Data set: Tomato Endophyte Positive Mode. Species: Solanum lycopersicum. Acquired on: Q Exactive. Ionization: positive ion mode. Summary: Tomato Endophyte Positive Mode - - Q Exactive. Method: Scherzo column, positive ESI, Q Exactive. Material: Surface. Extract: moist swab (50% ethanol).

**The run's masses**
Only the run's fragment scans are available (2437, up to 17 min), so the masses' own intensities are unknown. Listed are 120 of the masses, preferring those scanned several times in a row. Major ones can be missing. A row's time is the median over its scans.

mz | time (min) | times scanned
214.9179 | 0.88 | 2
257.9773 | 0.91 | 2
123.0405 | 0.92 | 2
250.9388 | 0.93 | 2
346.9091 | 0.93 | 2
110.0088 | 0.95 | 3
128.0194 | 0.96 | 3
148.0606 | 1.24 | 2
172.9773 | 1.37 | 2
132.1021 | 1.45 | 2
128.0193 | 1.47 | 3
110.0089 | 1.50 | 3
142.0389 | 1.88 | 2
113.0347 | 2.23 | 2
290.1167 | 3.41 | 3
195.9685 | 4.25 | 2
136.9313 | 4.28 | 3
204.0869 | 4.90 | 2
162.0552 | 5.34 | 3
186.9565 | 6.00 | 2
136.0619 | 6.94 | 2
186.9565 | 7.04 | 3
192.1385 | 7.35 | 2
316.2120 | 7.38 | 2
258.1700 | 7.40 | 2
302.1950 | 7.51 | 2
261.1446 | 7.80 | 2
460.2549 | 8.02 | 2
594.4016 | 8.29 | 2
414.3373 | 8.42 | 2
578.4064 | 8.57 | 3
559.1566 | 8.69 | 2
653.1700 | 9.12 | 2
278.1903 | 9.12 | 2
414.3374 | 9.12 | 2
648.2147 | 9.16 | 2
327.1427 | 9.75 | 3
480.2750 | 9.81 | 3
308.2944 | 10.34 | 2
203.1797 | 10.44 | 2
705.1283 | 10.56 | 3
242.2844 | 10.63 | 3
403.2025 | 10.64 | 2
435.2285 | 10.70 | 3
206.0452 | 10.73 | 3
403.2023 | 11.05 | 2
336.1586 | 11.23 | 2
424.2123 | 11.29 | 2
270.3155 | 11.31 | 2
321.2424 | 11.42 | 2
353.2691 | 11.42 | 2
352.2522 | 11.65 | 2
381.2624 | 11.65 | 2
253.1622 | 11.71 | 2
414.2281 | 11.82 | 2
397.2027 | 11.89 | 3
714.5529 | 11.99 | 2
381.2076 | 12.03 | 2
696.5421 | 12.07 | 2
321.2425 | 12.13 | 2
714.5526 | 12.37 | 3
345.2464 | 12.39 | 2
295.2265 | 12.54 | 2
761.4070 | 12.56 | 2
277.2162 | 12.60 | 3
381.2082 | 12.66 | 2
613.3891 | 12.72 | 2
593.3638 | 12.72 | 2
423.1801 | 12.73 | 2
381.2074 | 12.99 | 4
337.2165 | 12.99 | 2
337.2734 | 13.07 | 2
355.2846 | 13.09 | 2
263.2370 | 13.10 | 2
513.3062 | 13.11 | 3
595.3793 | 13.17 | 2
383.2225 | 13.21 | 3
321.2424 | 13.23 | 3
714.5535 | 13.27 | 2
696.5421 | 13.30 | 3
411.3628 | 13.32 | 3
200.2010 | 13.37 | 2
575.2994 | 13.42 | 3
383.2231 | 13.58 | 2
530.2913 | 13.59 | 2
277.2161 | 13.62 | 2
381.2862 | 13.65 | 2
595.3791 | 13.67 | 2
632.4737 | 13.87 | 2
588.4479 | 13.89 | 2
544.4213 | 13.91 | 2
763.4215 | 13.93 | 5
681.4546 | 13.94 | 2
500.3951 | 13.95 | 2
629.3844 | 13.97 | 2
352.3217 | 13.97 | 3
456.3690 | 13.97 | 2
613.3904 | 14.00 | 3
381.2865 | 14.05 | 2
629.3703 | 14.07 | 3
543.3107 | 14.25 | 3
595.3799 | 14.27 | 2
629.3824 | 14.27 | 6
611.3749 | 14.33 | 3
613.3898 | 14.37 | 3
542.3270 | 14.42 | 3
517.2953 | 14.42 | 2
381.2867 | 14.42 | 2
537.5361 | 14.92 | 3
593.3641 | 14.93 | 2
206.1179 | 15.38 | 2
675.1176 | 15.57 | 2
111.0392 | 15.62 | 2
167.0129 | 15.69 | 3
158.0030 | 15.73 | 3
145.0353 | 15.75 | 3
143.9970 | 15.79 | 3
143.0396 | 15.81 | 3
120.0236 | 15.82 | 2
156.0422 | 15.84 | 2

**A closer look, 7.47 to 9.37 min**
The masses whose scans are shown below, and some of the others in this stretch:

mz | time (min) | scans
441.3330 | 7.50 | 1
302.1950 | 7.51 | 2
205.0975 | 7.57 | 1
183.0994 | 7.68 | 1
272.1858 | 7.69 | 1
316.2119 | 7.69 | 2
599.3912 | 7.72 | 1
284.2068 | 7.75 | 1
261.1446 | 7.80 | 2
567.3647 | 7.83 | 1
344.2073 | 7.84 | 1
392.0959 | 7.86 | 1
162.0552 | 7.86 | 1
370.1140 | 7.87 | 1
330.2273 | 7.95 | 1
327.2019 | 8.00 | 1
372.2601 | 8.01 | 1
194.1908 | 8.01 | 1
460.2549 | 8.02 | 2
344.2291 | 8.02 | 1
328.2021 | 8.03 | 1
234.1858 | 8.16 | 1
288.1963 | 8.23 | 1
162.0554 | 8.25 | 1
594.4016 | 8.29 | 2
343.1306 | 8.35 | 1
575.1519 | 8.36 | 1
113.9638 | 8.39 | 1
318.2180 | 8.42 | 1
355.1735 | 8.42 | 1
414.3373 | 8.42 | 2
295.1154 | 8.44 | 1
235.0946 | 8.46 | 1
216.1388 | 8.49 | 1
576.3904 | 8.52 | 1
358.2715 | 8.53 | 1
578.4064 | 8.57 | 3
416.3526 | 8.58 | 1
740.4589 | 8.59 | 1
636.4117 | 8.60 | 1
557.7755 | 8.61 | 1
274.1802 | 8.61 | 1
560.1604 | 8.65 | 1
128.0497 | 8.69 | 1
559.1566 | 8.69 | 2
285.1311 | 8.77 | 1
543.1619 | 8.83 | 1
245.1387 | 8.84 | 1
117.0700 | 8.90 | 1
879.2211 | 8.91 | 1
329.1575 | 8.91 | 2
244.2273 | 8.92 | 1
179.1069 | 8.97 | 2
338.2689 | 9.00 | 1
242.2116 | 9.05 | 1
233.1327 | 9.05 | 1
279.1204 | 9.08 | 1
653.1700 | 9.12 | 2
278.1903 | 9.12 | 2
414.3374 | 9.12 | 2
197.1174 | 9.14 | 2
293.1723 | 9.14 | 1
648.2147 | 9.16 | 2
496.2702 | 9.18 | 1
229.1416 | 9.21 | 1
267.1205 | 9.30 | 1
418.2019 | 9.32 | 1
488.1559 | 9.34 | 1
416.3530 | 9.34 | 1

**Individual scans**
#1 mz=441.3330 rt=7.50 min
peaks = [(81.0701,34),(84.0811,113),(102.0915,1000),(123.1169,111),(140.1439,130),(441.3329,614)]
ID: Ion C24H45N2O5+, likely [M+H]+ of C24H44N2O5; structure open. Class: Piperidines.
Possible structures for C24H44N2O5 [M+H]+ (probability):
- CC1(C)CC(OC(=O)CCC(=O)OC2CC(C)(C)N(CCO)C(C)(C)C2)CC(C)(C)N1 (in silico): 0.16
- none of these: 0.84
Assigned peaks:
- 441.3329: precursor
- 140.1439: C9H18N+
- 123.1169: C9H15+
- 102.0915: C5H12NO+
- 84.0811: C5H10N+

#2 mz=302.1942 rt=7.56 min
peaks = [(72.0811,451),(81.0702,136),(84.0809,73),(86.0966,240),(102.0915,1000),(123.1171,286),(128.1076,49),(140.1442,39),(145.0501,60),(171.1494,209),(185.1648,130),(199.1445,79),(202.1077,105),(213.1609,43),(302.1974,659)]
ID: Tentative composition C15H28NO5+.
Possible structures for C15H27NO5 [M+H]+ (probability):
- CC1(C)CC(OC(=O)CCC(=O)O)CC(C)(C)N1CCO: 0.09
- CCON1C(C)(C)CC(OC(=O)CCC(=O)O)CC1(C)C: 0.05
- none of these: 0.86
Assigned peaks:
- 302.1974: precursor
- 202.1077: C9H16NO4+
- 145.0501: C6H9O4+
- 128.1076: C7H14NO+
- 123.1171: C9H15+
- 102.0915: C5H12NO+
- 86.0966: C5H12N+
- 84.0809: C5H10N+
- 81.0702: C6H9+
- 72.0811: C4H10N+

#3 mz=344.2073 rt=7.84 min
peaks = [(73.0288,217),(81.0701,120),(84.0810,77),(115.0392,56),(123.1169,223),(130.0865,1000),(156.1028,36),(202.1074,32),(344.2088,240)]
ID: The ion is C17H30NO6+.
Assigned peaks:
- 344.2088: precursor
- 130.0865: C6H12NO2+
- 123.1169: C9H15+
- 115.0392: C5H7O3+
- 84.0810: C5H10N+
- 81.0701: C6H9+
- 73.0288: C3H5O2+

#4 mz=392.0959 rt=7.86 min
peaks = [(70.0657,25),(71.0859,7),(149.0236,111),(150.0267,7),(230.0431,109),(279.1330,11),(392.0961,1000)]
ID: Ion C16H19NNaO9+, likely [M+Na]+ of C16H19NO9; structure open. Another ion of the same compound would help confirm this.
Assigned peaks:
- 392.0961: precursor
- 230.0431: C10H9NNaO4+
- 149.0236: C8H5O3+
- 71.0859: C5H11+
- 70.0657: C4H8N+

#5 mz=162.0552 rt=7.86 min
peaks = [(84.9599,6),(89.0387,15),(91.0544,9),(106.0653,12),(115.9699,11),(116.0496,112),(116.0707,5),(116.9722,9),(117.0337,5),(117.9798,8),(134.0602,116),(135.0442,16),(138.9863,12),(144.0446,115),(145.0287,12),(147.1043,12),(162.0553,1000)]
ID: The ion is C9H8NO2+. Class: Quinolines and derivatives. May be an in-source fragment.
Assigned peaks:
- 162.0553: precursor
- 145.0287: C9H5O2+ loss of NH3
- 144.0446: C9H6NO+ loss of H2O
- 135.0442: C8H7O2+ loss of HCN
- 134.0602: C8H8NO+ loss of CO
- 117.0337: C8H5O+ loss of CH3NO
- 116.0496: C8H6N+ loss of CH2O2
- 106.0653: C7H8N+ loss of C2O2
- 91.0544: C7H7+ loss of C2HNO2
- 89.0387: C7H5+ loss of C2H3NO2

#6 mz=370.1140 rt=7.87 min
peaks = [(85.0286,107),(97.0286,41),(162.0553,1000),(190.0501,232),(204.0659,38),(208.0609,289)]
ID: Comes out with scan 4, and the two masses fit one molecule, C16H19NO9, as [M+Na]+ there and [M+H]+ here. So this ion is probably C16H20NO9+.
Possible structures for C16H19NO9 [M+H]+ (probability):
- 7-hydroxy-2-oxindole-3-acetic acid beta-glucoside, O=C(O)CC1C(=O)Nc2c(OC3OC(CO)C(O)C(O)C3O)cccc21: 0.15
- none of these: 0.85
Assigned peaks:
- 208.0609: C10H10NO4+
- 190.0501: C10H8NO3+
- 162.0553: C9H8NO2+
- 97.0286: C5H5O2+
- 85.0286: C4H5O2+

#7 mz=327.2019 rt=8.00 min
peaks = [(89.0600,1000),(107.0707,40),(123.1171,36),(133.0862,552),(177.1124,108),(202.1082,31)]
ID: heptaethylene glycol, OCCOCCOCCOCCOCCOCCOCCO; C14H30O8, [M+H]+. No standard was run. Class: Organooxygen compounds.
Possible structures for C14H30O8 [M+H]+ (probability):
- heptaethylene glycol, OCCOCCOCCOCCOCCOCCOCCO: 0.97
- none of these: 0.03
Assigned peaks:
- 177.1124: C8H17O4+ (piece *CCOCCOCCOCCO)
- 133.0862: C6H13O3+ (piece *CCOCCOCCO)
- 107.0707: C4H11O3+ (piece *OCCOCCO)
- 89.0600: C4H9O2+ (piece *CCOCCO)

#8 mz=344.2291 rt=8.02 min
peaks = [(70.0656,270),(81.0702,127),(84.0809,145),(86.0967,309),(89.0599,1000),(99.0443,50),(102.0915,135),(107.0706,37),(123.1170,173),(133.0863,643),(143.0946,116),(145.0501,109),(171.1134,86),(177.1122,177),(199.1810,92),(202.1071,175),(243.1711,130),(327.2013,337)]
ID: Comes out with scan 7, and together they fit one molecule, C14H30O8, as [M+H]+ there and [M+NH4]+ here. So this ion is probably C14H34NO8+.
Assigned peaks:
- 327.2013: C14H31O8+ loss of NH3
- 177.1122: C8H17O4+
- 145.0501: C6H9O4+
- 133.0863: C6H13O3+
- 123.1170: C9H15+
- 99.0443: C5H7O2+
- 89.0599: C4H9O2+
- 81.0702: C6H9+

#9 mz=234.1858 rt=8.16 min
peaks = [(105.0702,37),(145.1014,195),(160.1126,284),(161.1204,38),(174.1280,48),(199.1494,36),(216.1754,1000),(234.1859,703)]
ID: Ion C15H24NO+, likely [M+H]+ of C15H23NO; structure open.
Possible structures for C15H23NO [M+H]+ (probability):
- Cananodine, Cc1ccc2c(n1)CC(C(C)(C)O)CCC2C: 0.10
- none of these: 0.90
Assigned peaks:
- 234.1859: precursor
- 216.1754: C15H22N+ loss of H2O
- 174.1280: C12H16N+ loss of C3H8O
- 160.1126: C11H14N+ loss of C4H10O
- 145.1014: C11H13+ loss of C4H11NO

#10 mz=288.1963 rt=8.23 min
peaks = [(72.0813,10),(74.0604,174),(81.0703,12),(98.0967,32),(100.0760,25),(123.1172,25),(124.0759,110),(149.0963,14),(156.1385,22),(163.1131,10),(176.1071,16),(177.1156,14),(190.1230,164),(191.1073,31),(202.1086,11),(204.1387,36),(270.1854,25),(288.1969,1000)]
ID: The ion is C18H26NO2+.
Assigned peaks:
- 288.1969: precursor
- 270.1854: C18H24NO+ loss of H2O
- 204.1387: C13H18NO+ loss of C5H8O
- 191.1073: C12H15O2+ loss of C6H11N
- 190.1230: C12H16NO+ loss of C6H10O
- 176.1071: C11H14NO+
- 156.1385: C9H18NO+
- 149.0963: C10H13O+
- 124.0759: C7H10NO+
- 123.1172: C9H15+
- 100.0760: C5H10NO+
- 98.0967: C6H12N+
- 81.0703: C6H9+
- 74.0604: C3H8NO+
- 72.0813: C4H10N+

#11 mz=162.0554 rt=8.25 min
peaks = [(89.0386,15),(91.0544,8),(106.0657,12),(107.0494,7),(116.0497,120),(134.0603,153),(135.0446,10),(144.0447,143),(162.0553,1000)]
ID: Ion C9H8NO2+, likely [M+H]+ of C9H7NO2; structure open. Class: Quinolines and derivatives.
Possible structures for C9H7NO2 [M+H]+ (probability):
- Quinoline-4,8-diol, Oc1ccnc2c(O)cccc12: 0.06
- quinoline-2,6-diol, Oc1ccc2nc(O)ccc2c1: 0.05
- 1,5-isoquinolinediol, O=c1[nH]ccc2c(O)cccc12: 0.04
- 4,6-Dihydroxyquinoline, O=c1cc[nH]c2ccc(O)cc12: 0.04
- none of these: 0.81
Assigned peaks:
- 162.0553: precursor
- 144.0447: C9H6NO+ loss of H2O
- 135.0446: C8H7O2+ loss of HCN
- 134.0603: C8H8NO+ loss of CO
- 116.0497: C8H6N+ loss of CH2O2
- 107.0494: C7H7O+ loss of C2HNO
- 106.0657: C7H8N+ loss of C2O2
- 91.0544: C7H7+ loss of C2HNO2
- 89.0386: C7H5+ loss of C2H3NO2

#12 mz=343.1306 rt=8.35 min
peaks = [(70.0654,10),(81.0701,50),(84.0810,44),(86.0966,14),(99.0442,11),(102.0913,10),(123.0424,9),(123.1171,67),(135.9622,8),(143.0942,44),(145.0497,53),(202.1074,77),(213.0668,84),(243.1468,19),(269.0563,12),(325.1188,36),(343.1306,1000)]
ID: By mass alone: 123.1171 C9H15+, 86.0966 C5H12N+, 84.0810 C5H10N+, 81.0701 C6H9+, 70.0654 C4H8N+. Possible markers: 86.0966 (leucine or isoleucine immonium), 84.0810 (lysine or pipecolate immonium). Formula candidates: C18H19N2O5+, score 0.34. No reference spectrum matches.

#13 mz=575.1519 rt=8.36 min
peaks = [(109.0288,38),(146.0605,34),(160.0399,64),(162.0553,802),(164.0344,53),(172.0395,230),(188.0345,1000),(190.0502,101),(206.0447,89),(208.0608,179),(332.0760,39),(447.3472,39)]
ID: Formula candidates: C26H27N2O13+, score 0.16. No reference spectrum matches.

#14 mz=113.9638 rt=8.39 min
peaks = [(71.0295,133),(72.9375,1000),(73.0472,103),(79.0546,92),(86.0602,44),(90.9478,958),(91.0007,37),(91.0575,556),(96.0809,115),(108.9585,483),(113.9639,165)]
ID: Likely iron adduct ion: FeC2H4NO+.

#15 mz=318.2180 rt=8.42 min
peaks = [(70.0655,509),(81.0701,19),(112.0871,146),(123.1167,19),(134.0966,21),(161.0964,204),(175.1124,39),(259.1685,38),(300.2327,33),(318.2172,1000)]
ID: Formula candidates: C18H28N3O2+, score 0.74. The first would be C18H27N3O2 as [M+H]+. Under C18H28N3O2+: peaks explained: 175.1124 C12H15O+, 161.0964 C11H13O+, 134.0966 C9H12N+, 112.0871 C5H10N3+, 70.0655 C4H8N+. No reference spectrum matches.

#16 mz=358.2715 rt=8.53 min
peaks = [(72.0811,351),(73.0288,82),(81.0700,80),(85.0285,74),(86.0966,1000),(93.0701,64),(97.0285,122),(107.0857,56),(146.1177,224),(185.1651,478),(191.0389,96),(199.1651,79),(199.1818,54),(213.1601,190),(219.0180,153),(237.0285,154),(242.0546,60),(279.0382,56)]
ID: Ion C18H36N3O4+, likely [M+H]+ of C18H35N3O4; structure open. A better scan would help confirm this.
Possible structures for C18H35N3O4 [M+H]+ (probability):
- Leu-leu-leu, CC(C)CC(N)C(=O)NC(CC(C)C)C(=O)NC(CC(C)C)C(=O)O: 0.10
- Ile-Ile-Ile, CCC(C)C(N)C(=O)NC(C(=O)NC(C(=O)O)C(C)CC)C(C)CC: 0.03
- none of these: 0.87
Assigned peaks:
- 213.1601: C11H21N2O2+
- 199.1818: C11H23N2O+
- 185.1651: C10H21N2O+
- 146.1177: C7H16NO2+
- 107.0857: C8H11+
- 97.0285: C5H5O2+
- 93.0701: C7H9+
- 86.0966: C5H12N+
- 85.0285: C4H5O2+
- 81.0700: C6H9+
- 73.0288: C3H5O2+
- 72.0811: C4H10N+

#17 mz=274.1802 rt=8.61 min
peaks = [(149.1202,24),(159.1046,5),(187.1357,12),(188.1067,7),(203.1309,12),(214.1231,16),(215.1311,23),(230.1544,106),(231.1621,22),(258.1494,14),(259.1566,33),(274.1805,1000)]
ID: The ion is C17H24NO2+.
Assigned peaks:
- 274.1805: precursor
- 259.1566: C16H21NO2+•
- 258.1494: C16H20NO2+ loss of CH4
- 231.1621: C15H21NO+•
- 230.1544: C15H20NO+ loss of C2H4O
- 215.1311: C14H17NO+•
- 214.1231: C14H16NO+ loss of C3H8O
- 203.1309: C13H17NO+•
- 188.1067: C12H14NO+ loss of C5H10O
- 187.1357: C13H17N+•
- 149.1202: C10H15N+•

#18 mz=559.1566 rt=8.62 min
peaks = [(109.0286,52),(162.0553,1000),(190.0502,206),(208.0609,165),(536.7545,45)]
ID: Formula candidates: C26H27N2O12+, score 0.25; C18H33N4O12P2+, score 0.18. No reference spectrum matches.

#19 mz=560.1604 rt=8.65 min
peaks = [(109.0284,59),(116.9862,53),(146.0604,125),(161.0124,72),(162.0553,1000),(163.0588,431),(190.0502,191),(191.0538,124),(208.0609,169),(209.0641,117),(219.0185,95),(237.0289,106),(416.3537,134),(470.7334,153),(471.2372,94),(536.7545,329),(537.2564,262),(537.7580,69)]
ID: No confident formula. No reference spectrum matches.

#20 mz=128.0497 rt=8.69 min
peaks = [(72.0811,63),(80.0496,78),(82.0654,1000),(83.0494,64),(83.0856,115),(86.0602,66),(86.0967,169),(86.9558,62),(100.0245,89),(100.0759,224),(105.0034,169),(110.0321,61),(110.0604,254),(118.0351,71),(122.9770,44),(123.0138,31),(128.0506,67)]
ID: No confident formula. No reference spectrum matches.

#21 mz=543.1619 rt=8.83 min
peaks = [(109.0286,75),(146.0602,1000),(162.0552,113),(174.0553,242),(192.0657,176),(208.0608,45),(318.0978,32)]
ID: Tentative composition C29H28NaO9+. Another ion of the same compound would help confirm this. Some main peaks are unassigned, so the spectrum may be mixed.

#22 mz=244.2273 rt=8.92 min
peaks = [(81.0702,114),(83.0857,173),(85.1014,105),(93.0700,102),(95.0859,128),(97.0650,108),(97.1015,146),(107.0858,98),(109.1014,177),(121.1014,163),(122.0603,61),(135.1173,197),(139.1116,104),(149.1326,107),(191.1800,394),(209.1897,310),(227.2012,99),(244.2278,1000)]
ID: The ion is C14H30NO2+.
Possible structures (probability):
- delta-Tetradecalactone, CCCCCCCCCC1CCCC(=O)O1 as [M+NH4]+: 0.19
- gamma-Tetradecalactone, CCCCCCCCCCC1CCC(=O)O1 as [M+NH4]+: 0.05
- 13-aminotetradecanoic acid, CC(N)CCCCCCCCCCCC(=O)O as [M+H]+: 0.03
- none of these: 0.73
Assigned peaks:
- 244.2278: precursor
- 227.2012: C14H27O2+ loss of NH3
- 209.1897: C14H25O+ loss of H2O + NH3
- 191.1800: C14H23+ loss of 2 H2O + NH3
- 149.1326: C11H17+
- 121.1014: C9H13+
- 109.1014: C8H13+
- 107.0858: C8H11+
- 97.1015: C7H13+
- 97.0650: C6H9O+
- 95.0859: C7H11+
- 93.0700: C7H9+
- 85.1014: C6H13+
- 83.0857: C6H11+
- 81.0702: C6H9+

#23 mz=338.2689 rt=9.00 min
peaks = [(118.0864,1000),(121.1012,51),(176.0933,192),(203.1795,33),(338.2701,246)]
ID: Likely the lipid FA 15:2 amide of valine (C20H35NO3, [M+H]+).
Assigned peaks:
- 338.2701: precursor
- 121.1012: C9H13+
- 118.0864: C5H12NO2+

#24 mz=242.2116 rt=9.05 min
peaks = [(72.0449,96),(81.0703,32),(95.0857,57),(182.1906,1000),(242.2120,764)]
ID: Ion C14H28NO2+, likely [M+H]+ of C14H27NO2; structure open.
Assigned peaks:
- 242.2120: precursor
- 182.1906: C12H24N+ loss of C2H4O2
- 95.0857: C7H11+
- 72.0449: C3H6NO+

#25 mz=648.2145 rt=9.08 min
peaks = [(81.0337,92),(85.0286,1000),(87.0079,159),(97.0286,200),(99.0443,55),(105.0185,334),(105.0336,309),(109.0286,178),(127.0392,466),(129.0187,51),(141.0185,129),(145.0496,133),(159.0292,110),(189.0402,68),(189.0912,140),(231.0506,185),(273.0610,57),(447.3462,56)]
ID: Ion C27H38NO17+, likely [M+NH4]+ of C27H34O17; structure open.
Assigned peaks:
- 273.0610: C11H13O8+
- 231.0506: C9H11O7+
- 189.0912: C12H13O2+
- 189.0402: C7H9O6+
- 159.0292: C6H7O5+
- 145.0496: C6H9O4+
- 141.0185: C6H5O4+
- 129.0187: C5H5O4+
- 127.0392: C6H7O3+
- 109.0286: C6H5O2+
- 105.0336: C7H5O+
- 105.0185: C3H5O4+
- 99.0443: C5H7O2+
- 97.0286: C5H5O2+
- 87.0079: C3H3O3+
- 85.0286: C4H5O2+
- 81.0337: C5H5O+

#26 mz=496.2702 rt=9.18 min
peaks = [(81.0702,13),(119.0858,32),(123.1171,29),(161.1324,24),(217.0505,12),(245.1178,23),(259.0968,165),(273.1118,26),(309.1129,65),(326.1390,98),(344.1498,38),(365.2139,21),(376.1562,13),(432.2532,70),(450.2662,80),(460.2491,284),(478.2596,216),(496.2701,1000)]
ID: Tentative composition C29H38NO6+.
Assigned peaks:
- 496.2701: precursor
- 478.2596: C29H36NO5+ loss of H2O
- 460.2491: C29H34NO4+ loss of 2 H2O
- 450.2662: C28H36NO4+ loss of CH2O2
- 432.2532: C28H34NO3+ loss of CH2O2 + H2O
- 344.1498: C19H22NO5+
- 326.1390: C19H20NO4+
- 309.1129: C19H17O4+
- 273.1118: C16H17O4+
- 259.0968: C15H15O4+
- 245.1178: C15H17O3+
- 217.0505: C12H9O4+
- 161.1324: C12H17+
- 123.1171: C9H15+
- 119.0858: C9H11+
- 81.0702: C6H9+

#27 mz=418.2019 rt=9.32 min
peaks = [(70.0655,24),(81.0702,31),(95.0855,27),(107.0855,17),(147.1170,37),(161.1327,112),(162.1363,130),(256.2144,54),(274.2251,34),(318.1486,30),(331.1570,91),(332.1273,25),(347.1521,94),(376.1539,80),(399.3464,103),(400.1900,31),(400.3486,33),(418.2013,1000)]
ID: Losses from the precursor: C3H6 to 376.1539. By mass alone: 161.1327 C12H17+, 147.1170 C11H15+, 107.0855 C8H11+, 95.0855 C7H11+, 81.0702 C6H9+, 70.0655 C4H8N+. Possible markers: 70.0655 (proline immonium). No confident formula. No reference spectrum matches.

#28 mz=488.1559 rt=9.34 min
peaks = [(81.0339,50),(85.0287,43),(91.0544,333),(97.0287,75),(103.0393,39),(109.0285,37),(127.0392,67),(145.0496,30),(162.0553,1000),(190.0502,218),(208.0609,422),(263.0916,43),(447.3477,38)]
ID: Ion C24H26NO10+, likely [M+H]+ of C24H25NO10; structure open.
Assigned peaks:
- 263.0916: C14H15O5+
- 208.0609: C10H10NO4+
- 190.0502: C10H8NO3+
- 162.0553: C9H8NO2+
- 127.0392: C6H7O3+
- 97.0287: C5H5O2+
- 91.0544: C7H7+
- 85.0287: C4H5O2+
- 81.0339: C5H5O+

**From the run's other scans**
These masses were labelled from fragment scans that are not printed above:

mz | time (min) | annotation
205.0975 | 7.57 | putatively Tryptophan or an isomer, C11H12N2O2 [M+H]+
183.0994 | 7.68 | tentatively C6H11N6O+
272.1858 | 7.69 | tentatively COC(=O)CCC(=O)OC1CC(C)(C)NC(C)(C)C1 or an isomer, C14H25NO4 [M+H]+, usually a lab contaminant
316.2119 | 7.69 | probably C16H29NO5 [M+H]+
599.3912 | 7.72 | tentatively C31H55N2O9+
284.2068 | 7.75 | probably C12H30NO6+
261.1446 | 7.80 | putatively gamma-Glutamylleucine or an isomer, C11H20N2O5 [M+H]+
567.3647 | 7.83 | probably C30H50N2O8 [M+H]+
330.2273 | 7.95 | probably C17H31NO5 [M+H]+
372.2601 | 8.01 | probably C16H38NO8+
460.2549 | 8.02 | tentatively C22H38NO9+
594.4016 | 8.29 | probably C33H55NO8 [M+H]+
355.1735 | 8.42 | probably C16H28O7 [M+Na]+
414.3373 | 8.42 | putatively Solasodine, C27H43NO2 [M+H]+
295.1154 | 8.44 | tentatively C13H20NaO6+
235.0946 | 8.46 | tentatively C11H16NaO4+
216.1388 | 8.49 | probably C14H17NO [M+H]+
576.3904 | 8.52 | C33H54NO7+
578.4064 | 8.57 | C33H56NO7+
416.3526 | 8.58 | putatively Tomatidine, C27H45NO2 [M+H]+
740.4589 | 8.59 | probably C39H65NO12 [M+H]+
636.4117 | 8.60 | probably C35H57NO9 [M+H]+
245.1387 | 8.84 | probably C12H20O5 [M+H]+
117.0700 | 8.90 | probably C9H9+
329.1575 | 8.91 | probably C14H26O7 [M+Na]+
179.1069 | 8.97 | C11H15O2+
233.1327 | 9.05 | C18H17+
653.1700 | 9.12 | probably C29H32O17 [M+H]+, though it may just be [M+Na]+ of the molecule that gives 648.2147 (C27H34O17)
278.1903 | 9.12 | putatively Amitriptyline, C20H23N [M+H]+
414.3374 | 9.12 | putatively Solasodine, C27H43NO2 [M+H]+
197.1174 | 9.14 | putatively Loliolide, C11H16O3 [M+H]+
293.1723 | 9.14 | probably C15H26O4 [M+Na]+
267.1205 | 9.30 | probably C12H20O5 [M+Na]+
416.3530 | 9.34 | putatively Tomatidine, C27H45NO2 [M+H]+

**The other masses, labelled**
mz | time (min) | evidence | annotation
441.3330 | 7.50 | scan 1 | probably C24H44N2O5 [M+H]+
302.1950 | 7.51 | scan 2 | tentatively C15H28NO5+
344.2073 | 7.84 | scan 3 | C17H30NO6+
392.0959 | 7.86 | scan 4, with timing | probably [M+Na]+ of the molecule that gives 370.1140 (C16H19NO9)
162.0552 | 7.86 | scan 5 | C9H8NO2+
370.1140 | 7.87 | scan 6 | probably C16H19NO9 [M+H]+
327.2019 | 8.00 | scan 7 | heptaethylene glycol, C14H30O8 [M+H]+, usually a lab contaminant
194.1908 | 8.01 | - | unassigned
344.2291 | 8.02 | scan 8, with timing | probably [M+NH4]+ of the molecule that gives 327.2019 (heptaethylene glycol), usually a lab contaminant
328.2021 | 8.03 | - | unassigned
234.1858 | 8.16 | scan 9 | probably C15H23NO [M+H]+
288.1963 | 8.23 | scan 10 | C18H26NO2+
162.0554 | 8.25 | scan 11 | probably C9H7NO2 [M+H]+
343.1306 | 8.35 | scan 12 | unassigned
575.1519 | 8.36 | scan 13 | unassigned
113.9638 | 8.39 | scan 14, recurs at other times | probably an iron adduct ion (perhaps background, or a peak's tail)
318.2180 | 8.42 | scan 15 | unassigned
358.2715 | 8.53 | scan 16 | probably C18H35N3O4 [M+H]+
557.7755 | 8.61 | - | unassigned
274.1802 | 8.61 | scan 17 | C17H24NO2+
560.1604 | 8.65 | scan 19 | unassigned
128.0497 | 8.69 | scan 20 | unassigned
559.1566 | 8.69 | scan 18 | unassigned
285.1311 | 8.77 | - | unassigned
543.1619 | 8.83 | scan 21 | tentatively C29H28NaO9+ (the spectrum may be mixed)
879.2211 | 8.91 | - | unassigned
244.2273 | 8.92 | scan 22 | C14H30NO2+
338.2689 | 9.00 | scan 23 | likely FA 15:2 amide of valine, C20H35NO3 [M+H]+
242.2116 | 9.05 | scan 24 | probably C14H27NO2 [M+H]+
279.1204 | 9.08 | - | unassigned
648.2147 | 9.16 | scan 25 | probably C27H34O17 [M+NH4]+
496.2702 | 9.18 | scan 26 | tentatively C29H38NO6+
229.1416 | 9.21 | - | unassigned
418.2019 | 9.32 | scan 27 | unassigned
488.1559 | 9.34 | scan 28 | probably C24H25NO10 [M+H]+

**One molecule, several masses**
- At 7.87 min, 2 masses probably come from one molecule, C16H19NO9: 370.1140 [M+H]+ and 392.0959 [M+Na]+.
- At 8.00 min, 2 masses probably come from one molecule, heptaethylene glycol (C14H30O8), usually a lab contaminant: 327.2019 [M+H]+ and 344.2291 [M+NH4]+.